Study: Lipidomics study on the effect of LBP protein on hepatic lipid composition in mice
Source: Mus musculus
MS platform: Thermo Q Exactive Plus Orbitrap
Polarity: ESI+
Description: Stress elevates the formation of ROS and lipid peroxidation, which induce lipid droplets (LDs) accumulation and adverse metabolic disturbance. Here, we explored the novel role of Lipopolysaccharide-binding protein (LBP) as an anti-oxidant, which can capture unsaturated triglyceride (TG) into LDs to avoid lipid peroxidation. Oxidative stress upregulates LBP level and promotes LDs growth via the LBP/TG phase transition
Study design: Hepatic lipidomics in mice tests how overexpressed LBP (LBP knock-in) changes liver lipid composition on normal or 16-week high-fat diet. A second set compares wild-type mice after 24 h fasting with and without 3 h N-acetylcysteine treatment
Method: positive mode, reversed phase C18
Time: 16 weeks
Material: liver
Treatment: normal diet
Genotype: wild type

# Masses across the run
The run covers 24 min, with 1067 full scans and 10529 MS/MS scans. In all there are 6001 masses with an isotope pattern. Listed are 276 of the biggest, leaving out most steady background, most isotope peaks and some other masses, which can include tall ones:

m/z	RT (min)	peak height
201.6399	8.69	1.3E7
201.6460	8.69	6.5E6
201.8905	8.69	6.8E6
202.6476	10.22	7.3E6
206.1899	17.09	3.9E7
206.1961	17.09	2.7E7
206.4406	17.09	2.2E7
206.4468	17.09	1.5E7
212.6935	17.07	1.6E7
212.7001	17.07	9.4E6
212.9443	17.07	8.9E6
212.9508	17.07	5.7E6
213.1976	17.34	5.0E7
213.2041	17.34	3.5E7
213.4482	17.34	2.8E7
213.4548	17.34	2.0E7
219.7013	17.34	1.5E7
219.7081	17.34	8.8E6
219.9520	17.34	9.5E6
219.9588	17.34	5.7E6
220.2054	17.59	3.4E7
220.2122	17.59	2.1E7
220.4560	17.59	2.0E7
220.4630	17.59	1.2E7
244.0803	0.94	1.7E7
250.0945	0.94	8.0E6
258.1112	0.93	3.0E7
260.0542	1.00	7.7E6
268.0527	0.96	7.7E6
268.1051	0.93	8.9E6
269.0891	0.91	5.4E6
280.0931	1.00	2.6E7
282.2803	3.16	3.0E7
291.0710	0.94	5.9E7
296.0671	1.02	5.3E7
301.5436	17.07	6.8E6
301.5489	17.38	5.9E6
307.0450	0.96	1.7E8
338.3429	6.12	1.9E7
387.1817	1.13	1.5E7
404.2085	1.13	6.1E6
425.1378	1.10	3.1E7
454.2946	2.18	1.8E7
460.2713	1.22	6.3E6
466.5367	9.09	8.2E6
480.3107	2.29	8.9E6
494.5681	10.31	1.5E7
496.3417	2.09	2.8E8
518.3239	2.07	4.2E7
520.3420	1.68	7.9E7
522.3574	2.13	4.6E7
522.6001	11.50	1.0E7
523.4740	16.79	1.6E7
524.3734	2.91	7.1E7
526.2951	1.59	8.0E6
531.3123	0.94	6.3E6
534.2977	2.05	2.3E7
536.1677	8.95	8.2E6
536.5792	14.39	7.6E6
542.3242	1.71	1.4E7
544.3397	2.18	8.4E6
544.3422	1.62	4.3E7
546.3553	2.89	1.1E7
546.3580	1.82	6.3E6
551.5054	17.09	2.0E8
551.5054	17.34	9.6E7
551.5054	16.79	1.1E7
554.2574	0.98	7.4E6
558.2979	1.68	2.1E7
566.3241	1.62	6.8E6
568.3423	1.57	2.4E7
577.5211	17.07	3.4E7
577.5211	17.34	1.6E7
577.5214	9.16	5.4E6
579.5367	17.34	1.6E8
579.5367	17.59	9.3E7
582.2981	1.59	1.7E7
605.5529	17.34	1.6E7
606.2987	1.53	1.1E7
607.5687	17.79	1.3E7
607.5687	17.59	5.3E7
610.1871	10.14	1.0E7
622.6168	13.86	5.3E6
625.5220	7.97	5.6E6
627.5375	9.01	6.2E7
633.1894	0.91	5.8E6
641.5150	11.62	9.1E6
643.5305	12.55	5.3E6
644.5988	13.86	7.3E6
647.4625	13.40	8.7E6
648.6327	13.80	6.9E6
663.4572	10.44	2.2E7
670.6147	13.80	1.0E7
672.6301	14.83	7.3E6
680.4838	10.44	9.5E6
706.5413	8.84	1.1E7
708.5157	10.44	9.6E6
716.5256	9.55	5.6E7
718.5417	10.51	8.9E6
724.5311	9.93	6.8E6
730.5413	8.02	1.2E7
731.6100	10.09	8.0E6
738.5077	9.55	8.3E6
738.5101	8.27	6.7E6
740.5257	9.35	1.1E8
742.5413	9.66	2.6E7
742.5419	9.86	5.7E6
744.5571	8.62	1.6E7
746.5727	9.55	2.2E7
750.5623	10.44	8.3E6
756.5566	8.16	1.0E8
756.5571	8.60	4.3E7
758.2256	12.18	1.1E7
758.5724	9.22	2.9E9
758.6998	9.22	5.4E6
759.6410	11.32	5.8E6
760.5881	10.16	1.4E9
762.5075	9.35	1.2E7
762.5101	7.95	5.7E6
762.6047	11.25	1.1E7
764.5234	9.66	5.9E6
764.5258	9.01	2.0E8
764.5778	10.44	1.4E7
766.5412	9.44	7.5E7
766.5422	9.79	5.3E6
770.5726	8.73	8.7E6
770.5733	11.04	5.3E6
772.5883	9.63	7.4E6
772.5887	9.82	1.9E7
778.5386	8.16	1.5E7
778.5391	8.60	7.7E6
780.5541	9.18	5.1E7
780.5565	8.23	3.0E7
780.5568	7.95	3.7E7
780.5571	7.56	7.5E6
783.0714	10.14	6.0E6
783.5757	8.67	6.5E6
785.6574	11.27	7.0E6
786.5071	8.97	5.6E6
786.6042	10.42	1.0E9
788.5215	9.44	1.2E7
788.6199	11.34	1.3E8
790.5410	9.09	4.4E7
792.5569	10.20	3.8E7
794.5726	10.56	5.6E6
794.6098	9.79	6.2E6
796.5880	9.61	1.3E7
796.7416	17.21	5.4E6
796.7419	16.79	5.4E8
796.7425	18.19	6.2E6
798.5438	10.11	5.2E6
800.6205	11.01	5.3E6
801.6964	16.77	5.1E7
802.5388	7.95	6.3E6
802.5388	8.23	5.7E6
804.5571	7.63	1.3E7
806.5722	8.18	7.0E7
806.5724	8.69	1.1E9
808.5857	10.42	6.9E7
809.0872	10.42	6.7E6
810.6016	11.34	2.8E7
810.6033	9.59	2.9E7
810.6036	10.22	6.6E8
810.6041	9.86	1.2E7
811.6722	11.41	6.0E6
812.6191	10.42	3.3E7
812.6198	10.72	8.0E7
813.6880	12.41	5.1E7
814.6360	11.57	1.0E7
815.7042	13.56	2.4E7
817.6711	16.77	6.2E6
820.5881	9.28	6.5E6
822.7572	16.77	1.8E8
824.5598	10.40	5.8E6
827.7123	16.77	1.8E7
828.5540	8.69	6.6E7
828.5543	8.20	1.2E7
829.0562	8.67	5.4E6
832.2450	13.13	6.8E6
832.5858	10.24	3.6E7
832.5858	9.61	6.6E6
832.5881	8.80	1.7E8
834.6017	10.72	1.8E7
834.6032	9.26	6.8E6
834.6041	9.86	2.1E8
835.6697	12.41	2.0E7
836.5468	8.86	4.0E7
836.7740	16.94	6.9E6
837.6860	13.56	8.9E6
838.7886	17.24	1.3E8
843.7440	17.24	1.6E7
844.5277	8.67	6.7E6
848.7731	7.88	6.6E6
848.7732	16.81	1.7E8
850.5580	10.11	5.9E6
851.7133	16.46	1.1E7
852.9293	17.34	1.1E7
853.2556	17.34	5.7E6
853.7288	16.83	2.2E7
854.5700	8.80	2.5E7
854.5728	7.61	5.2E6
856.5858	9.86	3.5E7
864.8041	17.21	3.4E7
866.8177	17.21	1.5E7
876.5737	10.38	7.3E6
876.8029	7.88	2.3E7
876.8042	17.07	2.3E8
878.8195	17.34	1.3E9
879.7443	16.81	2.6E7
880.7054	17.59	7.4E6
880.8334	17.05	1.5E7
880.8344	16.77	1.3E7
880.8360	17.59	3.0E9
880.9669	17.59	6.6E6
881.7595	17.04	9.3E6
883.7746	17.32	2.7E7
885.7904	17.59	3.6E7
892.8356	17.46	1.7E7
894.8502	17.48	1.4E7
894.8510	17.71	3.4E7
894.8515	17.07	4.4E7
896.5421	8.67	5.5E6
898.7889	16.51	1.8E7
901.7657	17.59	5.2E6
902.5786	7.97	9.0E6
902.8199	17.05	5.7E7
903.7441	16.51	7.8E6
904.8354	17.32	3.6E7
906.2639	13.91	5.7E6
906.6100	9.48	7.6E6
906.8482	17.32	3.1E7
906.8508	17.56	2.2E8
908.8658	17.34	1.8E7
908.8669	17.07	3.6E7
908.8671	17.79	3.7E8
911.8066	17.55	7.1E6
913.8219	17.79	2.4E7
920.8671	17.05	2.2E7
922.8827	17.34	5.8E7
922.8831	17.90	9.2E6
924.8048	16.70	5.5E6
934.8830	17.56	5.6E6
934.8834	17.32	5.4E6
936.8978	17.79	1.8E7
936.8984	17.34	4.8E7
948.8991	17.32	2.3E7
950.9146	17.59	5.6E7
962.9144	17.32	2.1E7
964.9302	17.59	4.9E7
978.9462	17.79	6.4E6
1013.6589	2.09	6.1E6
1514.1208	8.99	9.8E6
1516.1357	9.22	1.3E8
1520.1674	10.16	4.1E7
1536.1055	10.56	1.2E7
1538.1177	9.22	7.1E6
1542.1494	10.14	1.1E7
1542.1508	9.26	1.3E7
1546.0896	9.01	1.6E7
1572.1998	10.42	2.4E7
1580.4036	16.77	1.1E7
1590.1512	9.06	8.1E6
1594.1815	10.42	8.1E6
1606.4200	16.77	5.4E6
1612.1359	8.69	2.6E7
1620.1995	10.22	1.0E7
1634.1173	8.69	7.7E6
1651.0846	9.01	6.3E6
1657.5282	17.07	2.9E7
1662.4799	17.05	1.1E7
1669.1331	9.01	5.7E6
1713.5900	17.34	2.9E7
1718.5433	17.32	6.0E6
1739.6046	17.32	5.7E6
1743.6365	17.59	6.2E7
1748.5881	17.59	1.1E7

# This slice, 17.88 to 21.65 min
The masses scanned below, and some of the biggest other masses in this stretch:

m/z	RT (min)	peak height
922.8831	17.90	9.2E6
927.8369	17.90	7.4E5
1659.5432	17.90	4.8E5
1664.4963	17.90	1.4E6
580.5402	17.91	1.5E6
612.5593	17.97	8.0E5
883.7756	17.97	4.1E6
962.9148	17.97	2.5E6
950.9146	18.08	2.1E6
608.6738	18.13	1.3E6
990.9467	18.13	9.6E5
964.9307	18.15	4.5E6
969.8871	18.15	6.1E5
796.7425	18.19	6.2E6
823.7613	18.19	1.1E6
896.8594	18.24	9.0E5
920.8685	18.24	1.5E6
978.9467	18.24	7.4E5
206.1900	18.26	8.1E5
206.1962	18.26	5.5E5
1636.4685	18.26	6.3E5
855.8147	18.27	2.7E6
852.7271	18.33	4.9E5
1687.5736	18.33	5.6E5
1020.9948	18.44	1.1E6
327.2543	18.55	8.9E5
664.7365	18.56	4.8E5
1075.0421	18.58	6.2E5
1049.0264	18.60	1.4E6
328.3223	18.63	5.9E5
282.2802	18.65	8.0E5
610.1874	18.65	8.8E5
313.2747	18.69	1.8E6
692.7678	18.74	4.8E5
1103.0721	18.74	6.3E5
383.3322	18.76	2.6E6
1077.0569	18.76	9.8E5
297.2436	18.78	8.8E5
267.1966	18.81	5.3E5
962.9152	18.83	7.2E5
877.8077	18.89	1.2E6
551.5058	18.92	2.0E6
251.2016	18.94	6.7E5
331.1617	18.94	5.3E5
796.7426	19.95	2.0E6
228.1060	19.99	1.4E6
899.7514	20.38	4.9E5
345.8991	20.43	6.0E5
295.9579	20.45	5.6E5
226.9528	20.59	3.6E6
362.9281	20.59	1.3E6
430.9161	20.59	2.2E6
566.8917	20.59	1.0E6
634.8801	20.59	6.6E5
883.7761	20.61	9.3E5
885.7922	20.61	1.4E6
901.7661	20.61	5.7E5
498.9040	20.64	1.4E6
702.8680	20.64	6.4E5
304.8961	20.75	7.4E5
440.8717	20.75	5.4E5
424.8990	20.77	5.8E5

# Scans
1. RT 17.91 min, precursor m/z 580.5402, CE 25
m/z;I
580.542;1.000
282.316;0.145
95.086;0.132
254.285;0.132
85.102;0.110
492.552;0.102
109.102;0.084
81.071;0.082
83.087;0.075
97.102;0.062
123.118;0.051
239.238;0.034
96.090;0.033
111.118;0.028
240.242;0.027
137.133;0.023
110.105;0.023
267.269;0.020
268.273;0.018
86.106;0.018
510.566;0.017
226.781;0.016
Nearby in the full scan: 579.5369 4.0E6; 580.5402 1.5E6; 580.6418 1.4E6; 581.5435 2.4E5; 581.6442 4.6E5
Fragments with one fitting formula: 123.118 C9H15+, 111.118 C8H15+, 109.102 C8H13+, 97.102 C7H13+, 95.086 C7H11+, 85.102 C6H13+, 83.087 C6H11+, 81.071 C6H9+.

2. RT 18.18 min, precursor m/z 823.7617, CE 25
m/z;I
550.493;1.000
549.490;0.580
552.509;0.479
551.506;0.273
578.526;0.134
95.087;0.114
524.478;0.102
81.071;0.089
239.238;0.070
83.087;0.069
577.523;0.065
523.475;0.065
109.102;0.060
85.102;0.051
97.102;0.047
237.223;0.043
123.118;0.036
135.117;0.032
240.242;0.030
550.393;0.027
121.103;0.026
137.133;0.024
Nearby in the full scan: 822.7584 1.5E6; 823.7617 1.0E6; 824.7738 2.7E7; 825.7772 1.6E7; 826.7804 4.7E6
Ion formula C51H100NO6+; adduct and structure open. What was isolated is the M+1 isotope of that ion.

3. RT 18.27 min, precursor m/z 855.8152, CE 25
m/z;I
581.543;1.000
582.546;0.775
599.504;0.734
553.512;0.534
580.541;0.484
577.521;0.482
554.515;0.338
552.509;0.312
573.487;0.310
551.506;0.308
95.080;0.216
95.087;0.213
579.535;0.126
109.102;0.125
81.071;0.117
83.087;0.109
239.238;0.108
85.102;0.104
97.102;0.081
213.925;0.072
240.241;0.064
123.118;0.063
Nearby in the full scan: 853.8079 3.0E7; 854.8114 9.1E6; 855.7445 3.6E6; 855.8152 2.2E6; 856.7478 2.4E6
Fragments with one fitting formula: 123.118 C9H15+, 109.102 C8H13+, 97.102 C7H13+, 95.087 C7H11+, 85.102 C6H13+, 83.087 C6H11+, 81.071 C6H9+. The spectrum may be mixed.

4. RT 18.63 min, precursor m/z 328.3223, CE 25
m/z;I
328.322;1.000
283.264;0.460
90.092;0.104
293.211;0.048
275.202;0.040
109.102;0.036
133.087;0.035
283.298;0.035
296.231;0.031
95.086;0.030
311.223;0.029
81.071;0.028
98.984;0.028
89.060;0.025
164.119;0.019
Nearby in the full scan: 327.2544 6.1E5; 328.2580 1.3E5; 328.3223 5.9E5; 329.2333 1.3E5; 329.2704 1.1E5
Ion formula C20H42NO2+; adduct and structure open.

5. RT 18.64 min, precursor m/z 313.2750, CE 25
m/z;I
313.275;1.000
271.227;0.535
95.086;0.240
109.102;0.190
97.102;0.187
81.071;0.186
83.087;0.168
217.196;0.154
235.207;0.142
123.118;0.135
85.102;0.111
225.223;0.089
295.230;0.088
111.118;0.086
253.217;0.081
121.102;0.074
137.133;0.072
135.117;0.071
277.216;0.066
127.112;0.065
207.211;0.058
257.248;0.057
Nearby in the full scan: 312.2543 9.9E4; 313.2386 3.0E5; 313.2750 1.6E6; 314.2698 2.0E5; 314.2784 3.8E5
Ion formula C19H37O3+; adduct and structure open.
Peak assignments:
  313.275 = precursor
  235.207 = C16H27O+
  225.223 = C15H29O+ (loss of C4H8O2)
  217.196 = C16H25+
  137.133 = C10H17+
  135.117 = C10H15+
  127.112 = C8H15O+
  123.118 = C9H15+
  121.102 = C9H13+
  111.118 = C8H15+
  109.102 = C8H13+
  97.102 = C7H13+
  95.086 = C7H11+
  85.102 = C6H13+
  83.087 = C6H11+
  81.071 = C6H9+

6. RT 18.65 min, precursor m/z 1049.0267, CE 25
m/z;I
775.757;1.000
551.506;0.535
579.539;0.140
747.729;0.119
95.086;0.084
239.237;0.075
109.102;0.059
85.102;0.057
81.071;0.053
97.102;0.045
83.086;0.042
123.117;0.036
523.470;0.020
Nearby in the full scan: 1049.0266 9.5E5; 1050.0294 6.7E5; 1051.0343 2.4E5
Best ion formula, uncertain: C67H134NO6+.

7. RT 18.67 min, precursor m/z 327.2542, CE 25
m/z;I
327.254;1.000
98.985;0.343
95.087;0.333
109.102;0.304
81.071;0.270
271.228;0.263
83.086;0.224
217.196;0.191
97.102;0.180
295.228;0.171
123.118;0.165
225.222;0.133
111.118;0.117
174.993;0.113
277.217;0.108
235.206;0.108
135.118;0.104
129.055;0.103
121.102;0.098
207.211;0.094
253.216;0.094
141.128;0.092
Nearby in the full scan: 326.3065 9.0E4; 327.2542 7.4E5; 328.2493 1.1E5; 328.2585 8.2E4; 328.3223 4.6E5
Ion formula C19H35O4+; adduct and structure open. A better scan would help confirm this.
Peak assignments:
  327.254 = precursor
  295.228 = C18H31O3+ (loss of CH4O)
  141.128 = C9H17O+
  135.118 = C10H15+
  129.055 = C6H9O3+
  123.118 = C9H15+
  121.102 = C9H13+
  111.118 = C8H15+
  109.102 = C8H13+
  97.102 = C7H13+
  95.087 = C7H11+
  83.086 = C6H11+
  81.071 = C6H9+

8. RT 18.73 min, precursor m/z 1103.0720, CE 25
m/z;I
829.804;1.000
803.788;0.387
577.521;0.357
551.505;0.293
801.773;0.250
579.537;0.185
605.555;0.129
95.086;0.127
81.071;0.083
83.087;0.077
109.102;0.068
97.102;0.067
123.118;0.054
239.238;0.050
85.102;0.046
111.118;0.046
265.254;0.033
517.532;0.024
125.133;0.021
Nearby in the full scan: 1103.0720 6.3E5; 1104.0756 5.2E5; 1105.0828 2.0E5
Ion formula C71H140NO6+; adduct and structure open.

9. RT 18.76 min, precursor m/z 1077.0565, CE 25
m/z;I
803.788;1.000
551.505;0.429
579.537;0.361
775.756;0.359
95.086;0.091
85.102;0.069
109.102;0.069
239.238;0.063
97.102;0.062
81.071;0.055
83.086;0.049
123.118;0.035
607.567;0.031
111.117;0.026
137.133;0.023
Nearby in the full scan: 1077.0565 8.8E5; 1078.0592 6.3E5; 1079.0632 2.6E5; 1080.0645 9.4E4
Fragments with one fitting formula: 109.102 C8H13+, 97.102 C7H13+, 95.086 C7H11+, 85.102 C6H13+, 81.071 C6H9+.

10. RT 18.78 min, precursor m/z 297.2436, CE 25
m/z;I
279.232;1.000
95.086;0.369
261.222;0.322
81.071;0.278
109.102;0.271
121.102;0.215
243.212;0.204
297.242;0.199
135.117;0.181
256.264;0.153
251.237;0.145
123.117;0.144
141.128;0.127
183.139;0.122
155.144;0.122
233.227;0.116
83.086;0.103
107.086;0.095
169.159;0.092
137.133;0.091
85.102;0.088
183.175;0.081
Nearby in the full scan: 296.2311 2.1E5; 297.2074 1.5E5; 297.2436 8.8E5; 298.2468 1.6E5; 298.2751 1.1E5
Ion formula C18H33O3+; adduct and structure open.
Peak assignments:
  297.242 = precursor
  243.212 = C18H27+ (loss of 3 H2O)
  183.139 = C11H19O2+
  155.144 = C10H19O+
  141.128 = C9H17O+
  137.133 = C10H17+
  135.117 = C10H15+
  123.117 = C9H15+
  121.102 = C9H13+
  109.102 = C8H13+
  107.086 = C8H11+
  95.086 = C7H11+
  85.102 = C6H13+
  83.086 = C6H11+
  81.071 = C6H9+

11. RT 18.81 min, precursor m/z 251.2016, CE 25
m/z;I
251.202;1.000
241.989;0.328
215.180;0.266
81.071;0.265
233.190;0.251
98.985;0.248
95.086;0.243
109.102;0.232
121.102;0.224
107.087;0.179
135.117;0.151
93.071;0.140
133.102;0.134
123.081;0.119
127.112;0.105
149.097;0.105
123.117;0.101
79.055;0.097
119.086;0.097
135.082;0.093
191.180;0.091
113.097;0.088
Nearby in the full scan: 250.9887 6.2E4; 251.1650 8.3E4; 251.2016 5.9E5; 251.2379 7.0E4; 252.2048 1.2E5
Ion formula C16H27O2+; adduct and structure open.
Peak assignments:
  251.202 = precursor
  215.180 = C16H23+ (loss of 2 H2O)
  149.097 = C10H13O+
  135.117 = C10H15+
  135.082 = C9H11O+
  133.102 = C10H13+
  127.112 = C8H15O+
  123.117 = C9H15+
  123.081 = C8H11O+
  121.102 = C9H13+
  119.086 = C9H11+
  113.097 = C7H13O+
  109.102 = C8H13+
  107.087 = C8H11+
  95.086 = C7H11+
  93.071 = C7H9+
  81.071 = C6H9+
  79.055 = C6H7+

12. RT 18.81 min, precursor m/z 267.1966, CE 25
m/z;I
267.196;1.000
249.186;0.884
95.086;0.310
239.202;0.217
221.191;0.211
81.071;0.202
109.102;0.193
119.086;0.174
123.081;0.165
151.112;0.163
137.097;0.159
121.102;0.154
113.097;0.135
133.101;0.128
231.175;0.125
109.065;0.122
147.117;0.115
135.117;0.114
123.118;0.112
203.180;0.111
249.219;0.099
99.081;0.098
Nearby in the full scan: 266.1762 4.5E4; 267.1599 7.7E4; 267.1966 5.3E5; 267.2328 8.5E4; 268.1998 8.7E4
Ion formula C16H27O3+; adduct and structure open.
Peak assignments:
  267.196 = precursor
  239.202 = C15H27O2+ (loss of CO)
  221.191 = C15H25O+ (loss of CH2O2)
  151.112 = C10H15O+
  147.117 = C11H15+
  137.097 = C9H13O+
  135.117 = C10H15+
  133.101 = C10H13+
  123.118 = C9H15+
  123.081 = C8H11O+
  121.102 = C9H13+
  119.086 = C9H11+
  113.097 = C7H13O+
  109.102 = C8H13+
  109.065 = C7H9O+
  99.081 = C6H11O+
  95.086 = C7H11+
  81.071 = C6H9+

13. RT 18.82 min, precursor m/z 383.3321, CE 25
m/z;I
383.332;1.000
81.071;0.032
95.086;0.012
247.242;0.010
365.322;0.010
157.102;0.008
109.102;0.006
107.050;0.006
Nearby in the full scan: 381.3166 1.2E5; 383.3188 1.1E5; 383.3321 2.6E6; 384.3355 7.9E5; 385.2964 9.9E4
Precursor loses H2O to 365.322. Fragments with one fitting formula: 157.102 C12H13+, 109.102 C8H13+, 95.086 C7H11+, 81.071 C6H9+.

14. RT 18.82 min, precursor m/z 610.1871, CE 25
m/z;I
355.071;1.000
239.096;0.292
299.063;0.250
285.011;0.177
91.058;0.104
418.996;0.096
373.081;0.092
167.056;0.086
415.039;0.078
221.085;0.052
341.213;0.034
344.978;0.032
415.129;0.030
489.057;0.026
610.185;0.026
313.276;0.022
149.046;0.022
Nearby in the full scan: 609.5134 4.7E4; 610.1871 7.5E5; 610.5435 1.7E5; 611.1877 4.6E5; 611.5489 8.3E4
Likely siloxane background ion.

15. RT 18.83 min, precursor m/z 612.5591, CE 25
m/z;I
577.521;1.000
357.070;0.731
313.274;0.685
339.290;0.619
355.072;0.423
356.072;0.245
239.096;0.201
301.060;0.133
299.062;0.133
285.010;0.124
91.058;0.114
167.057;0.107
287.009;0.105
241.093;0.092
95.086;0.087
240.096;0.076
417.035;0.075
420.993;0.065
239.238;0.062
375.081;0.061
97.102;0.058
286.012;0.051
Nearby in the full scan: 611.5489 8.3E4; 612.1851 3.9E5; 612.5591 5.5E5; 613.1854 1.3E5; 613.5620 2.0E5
Ion formula C37H74NO5+; adduct and structure open.

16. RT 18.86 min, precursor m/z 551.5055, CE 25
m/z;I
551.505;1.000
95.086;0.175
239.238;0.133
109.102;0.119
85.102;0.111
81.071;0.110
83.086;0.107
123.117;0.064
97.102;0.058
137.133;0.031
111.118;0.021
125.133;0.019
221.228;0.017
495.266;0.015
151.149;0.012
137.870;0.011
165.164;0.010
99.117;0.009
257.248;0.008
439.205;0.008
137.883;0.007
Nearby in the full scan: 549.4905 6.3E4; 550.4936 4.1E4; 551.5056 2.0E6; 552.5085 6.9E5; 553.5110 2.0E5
Ion formula C35H67O4+; adduct and structure open. Class: Glycerolipids.
Peak assignments:
  551.505 = precursor
  221.228 = C16H29+
  165.164 = C12H21+
  151.149 = C11H19+
  137.133 = C10H17+
  125.133 = C9H17+
  123.117 = C9H15+
  111.118 = C8H15+
  109.102 = C8H13+
  99.117 = C7H15+
  97.102 = C7H13+
  95.086 = C7H11+
  85.102 = C6H13+
  83.086 = C6H11+
  81.071 = C6H9+

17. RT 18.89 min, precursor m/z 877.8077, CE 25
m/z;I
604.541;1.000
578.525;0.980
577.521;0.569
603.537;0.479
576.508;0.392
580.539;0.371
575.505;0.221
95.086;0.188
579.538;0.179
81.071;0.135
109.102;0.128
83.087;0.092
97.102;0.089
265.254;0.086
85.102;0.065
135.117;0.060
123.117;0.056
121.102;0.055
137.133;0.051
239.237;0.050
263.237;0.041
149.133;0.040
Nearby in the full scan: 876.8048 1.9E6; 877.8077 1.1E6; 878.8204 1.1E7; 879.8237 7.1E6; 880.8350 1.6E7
Ion formula C55H106NO6+; adduct and structure open. What was isolated is the M+1 isotope of that ion.

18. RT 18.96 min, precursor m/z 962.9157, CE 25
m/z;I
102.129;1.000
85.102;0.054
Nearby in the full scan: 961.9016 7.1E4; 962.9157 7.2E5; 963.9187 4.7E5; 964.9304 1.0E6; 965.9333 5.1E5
Best ion formula, uncertain: C61H120NO6+.
Peak assignments:
  85.102 = C6H13+

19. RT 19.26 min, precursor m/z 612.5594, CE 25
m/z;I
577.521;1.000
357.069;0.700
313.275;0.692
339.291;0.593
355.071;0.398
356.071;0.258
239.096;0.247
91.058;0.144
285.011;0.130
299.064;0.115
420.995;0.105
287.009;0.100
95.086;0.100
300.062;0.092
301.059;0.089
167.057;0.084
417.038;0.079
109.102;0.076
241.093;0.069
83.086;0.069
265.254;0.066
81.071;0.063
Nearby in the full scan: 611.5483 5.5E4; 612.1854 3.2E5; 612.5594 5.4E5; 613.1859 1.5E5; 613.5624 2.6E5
Ion formula C37H74NO5+; adduct and structure open.

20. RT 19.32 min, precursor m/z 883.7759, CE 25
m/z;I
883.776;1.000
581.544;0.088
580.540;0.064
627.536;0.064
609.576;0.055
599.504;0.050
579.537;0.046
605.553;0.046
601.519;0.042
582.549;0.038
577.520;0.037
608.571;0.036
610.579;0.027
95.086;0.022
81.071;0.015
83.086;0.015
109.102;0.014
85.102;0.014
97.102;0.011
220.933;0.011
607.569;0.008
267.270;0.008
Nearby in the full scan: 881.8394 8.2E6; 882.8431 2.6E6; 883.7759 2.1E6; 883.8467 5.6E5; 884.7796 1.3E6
Best ion formula, uncertain: C55H104NaO6+.

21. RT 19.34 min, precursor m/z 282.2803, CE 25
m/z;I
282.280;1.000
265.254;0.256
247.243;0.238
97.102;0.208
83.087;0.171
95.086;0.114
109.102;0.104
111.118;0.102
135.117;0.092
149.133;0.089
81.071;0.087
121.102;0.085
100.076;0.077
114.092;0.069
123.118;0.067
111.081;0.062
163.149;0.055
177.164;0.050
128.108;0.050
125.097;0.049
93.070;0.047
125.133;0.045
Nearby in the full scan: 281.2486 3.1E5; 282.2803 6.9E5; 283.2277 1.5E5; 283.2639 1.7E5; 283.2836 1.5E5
Ion formula C18H36NO+; adduct and structure open. Class: Fatty Acyls.
Peak assignments:
  282.280 = precursor
  149.133 = C11H17+
  135.117 = C10H15+
  128.108 = C7H14NO+
  125.133 = C9H17+
  125.097 = C8H13O+
  123.118 = C9H15+
  121.102 = C9H13+
  114.092 = C6H12NO+
  111.118 = C8H15+
  111.081 = C7H11O+
  109.102 = C8H13+
  100.076 = C5H10NO+
  97.102 = C7H13+
  95.086 = C7H11+
  93.070 = C7H9+
  83.087 = C6H11+
  81.071 = C6H9+

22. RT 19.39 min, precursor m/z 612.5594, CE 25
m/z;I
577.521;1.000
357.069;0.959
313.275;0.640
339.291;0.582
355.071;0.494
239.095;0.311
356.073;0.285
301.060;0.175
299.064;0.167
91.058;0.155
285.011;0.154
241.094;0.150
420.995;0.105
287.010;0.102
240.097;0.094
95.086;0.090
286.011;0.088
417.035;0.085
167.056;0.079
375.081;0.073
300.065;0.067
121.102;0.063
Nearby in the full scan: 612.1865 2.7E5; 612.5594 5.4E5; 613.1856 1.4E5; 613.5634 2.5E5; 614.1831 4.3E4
Ion formula C37H74NO5+; adduct and structure open.

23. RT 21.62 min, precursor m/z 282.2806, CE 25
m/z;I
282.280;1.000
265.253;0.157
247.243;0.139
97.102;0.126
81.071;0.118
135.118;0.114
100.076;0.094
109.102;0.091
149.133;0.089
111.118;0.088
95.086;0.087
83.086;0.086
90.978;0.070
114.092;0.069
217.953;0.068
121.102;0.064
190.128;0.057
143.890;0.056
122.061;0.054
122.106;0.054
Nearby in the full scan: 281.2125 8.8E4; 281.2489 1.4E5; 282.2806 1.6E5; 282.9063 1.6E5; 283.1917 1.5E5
Ion formula C18H36NO+; adduct and structure open.
Peak assignments:
  282.280 = precursor
  149.133 = C11H17+
  135.118 = C10H15+
  121.102 = C9H13+
  114.092 = C6H12NO+
  111.118 = C8H15+
  109.102 = C8H13+
  100.076 = C5H10NO+
  97.102 = C7H13+
  95.086 = C7H11+
  83.086 = C6H11+
  81.071 = C6H9+

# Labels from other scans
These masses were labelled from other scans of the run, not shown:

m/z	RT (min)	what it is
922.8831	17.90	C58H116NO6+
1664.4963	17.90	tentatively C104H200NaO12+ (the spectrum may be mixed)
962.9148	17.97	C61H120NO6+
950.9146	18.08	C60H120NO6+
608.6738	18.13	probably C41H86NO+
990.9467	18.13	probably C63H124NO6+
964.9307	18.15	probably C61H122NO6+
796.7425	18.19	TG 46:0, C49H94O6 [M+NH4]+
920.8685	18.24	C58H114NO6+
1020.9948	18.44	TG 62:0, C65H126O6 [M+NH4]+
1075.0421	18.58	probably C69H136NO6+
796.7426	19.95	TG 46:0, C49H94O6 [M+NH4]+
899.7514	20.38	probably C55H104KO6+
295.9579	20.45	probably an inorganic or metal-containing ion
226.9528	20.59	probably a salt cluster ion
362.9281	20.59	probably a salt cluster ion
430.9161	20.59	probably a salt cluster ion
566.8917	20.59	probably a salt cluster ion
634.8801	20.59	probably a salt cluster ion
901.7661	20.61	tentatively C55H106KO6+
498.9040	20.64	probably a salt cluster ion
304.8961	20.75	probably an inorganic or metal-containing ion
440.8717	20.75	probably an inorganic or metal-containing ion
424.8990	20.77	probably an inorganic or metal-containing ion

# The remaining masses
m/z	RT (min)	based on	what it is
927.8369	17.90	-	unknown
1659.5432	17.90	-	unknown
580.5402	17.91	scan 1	unknown
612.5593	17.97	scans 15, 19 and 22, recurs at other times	probably C37H74NO5+ (perhaps background, or a peak's tail)
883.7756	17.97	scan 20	tentatively C55H104NaO6+
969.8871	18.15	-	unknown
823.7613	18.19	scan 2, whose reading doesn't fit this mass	unknown
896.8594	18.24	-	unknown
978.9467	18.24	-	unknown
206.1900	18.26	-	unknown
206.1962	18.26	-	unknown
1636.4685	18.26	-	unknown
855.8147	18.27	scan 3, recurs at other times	unknown (perhaps background, or a peak's tail)
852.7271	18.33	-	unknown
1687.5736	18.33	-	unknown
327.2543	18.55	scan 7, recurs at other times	probably C19H35O4+ (perhaps background, or a peak's tail)
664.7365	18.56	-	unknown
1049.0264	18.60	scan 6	tentatively C67H134NO6+
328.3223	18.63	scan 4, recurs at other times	probably C20H42NO2+ (perhaps background, or a peak's tail)
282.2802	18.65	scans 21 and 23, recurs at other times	C18H36NO+ (perhaps background, or a peak's tail)
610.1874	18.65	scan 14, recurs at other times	probably a siloxane background ion (perhaps background, or a peak's tail)
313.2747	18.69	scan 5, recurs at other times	C19H37O3+ (perhaps background, or a peak's tail)
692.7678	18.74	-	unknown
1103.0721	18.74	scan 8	probably C71H140NO6+
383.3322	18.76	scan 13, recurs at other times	unknown (perhaps background, or a peak's tail)
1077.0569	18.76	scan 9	unknown
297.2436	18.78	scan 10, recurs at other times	C18H33O3+ (perhaps background, or a peak's tail)
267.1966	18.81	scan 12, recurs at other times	C16H27O3+ (perhaps background, or a peak's tail)
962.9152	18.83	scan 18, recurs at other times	tentatively C61H120NO6+ (perhaps background, or a peak's tail)
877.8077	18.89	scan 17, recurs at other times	perhaps an isotope peak of C55H106NO6+ (perhaps background, or a peak's tail)
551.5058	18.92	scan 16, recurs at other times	C35H67O4+ (perhaps background, or a peak's tail)
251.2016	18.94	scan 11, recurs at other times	C16H27O2+ (perhaps background, or a peak's tail)
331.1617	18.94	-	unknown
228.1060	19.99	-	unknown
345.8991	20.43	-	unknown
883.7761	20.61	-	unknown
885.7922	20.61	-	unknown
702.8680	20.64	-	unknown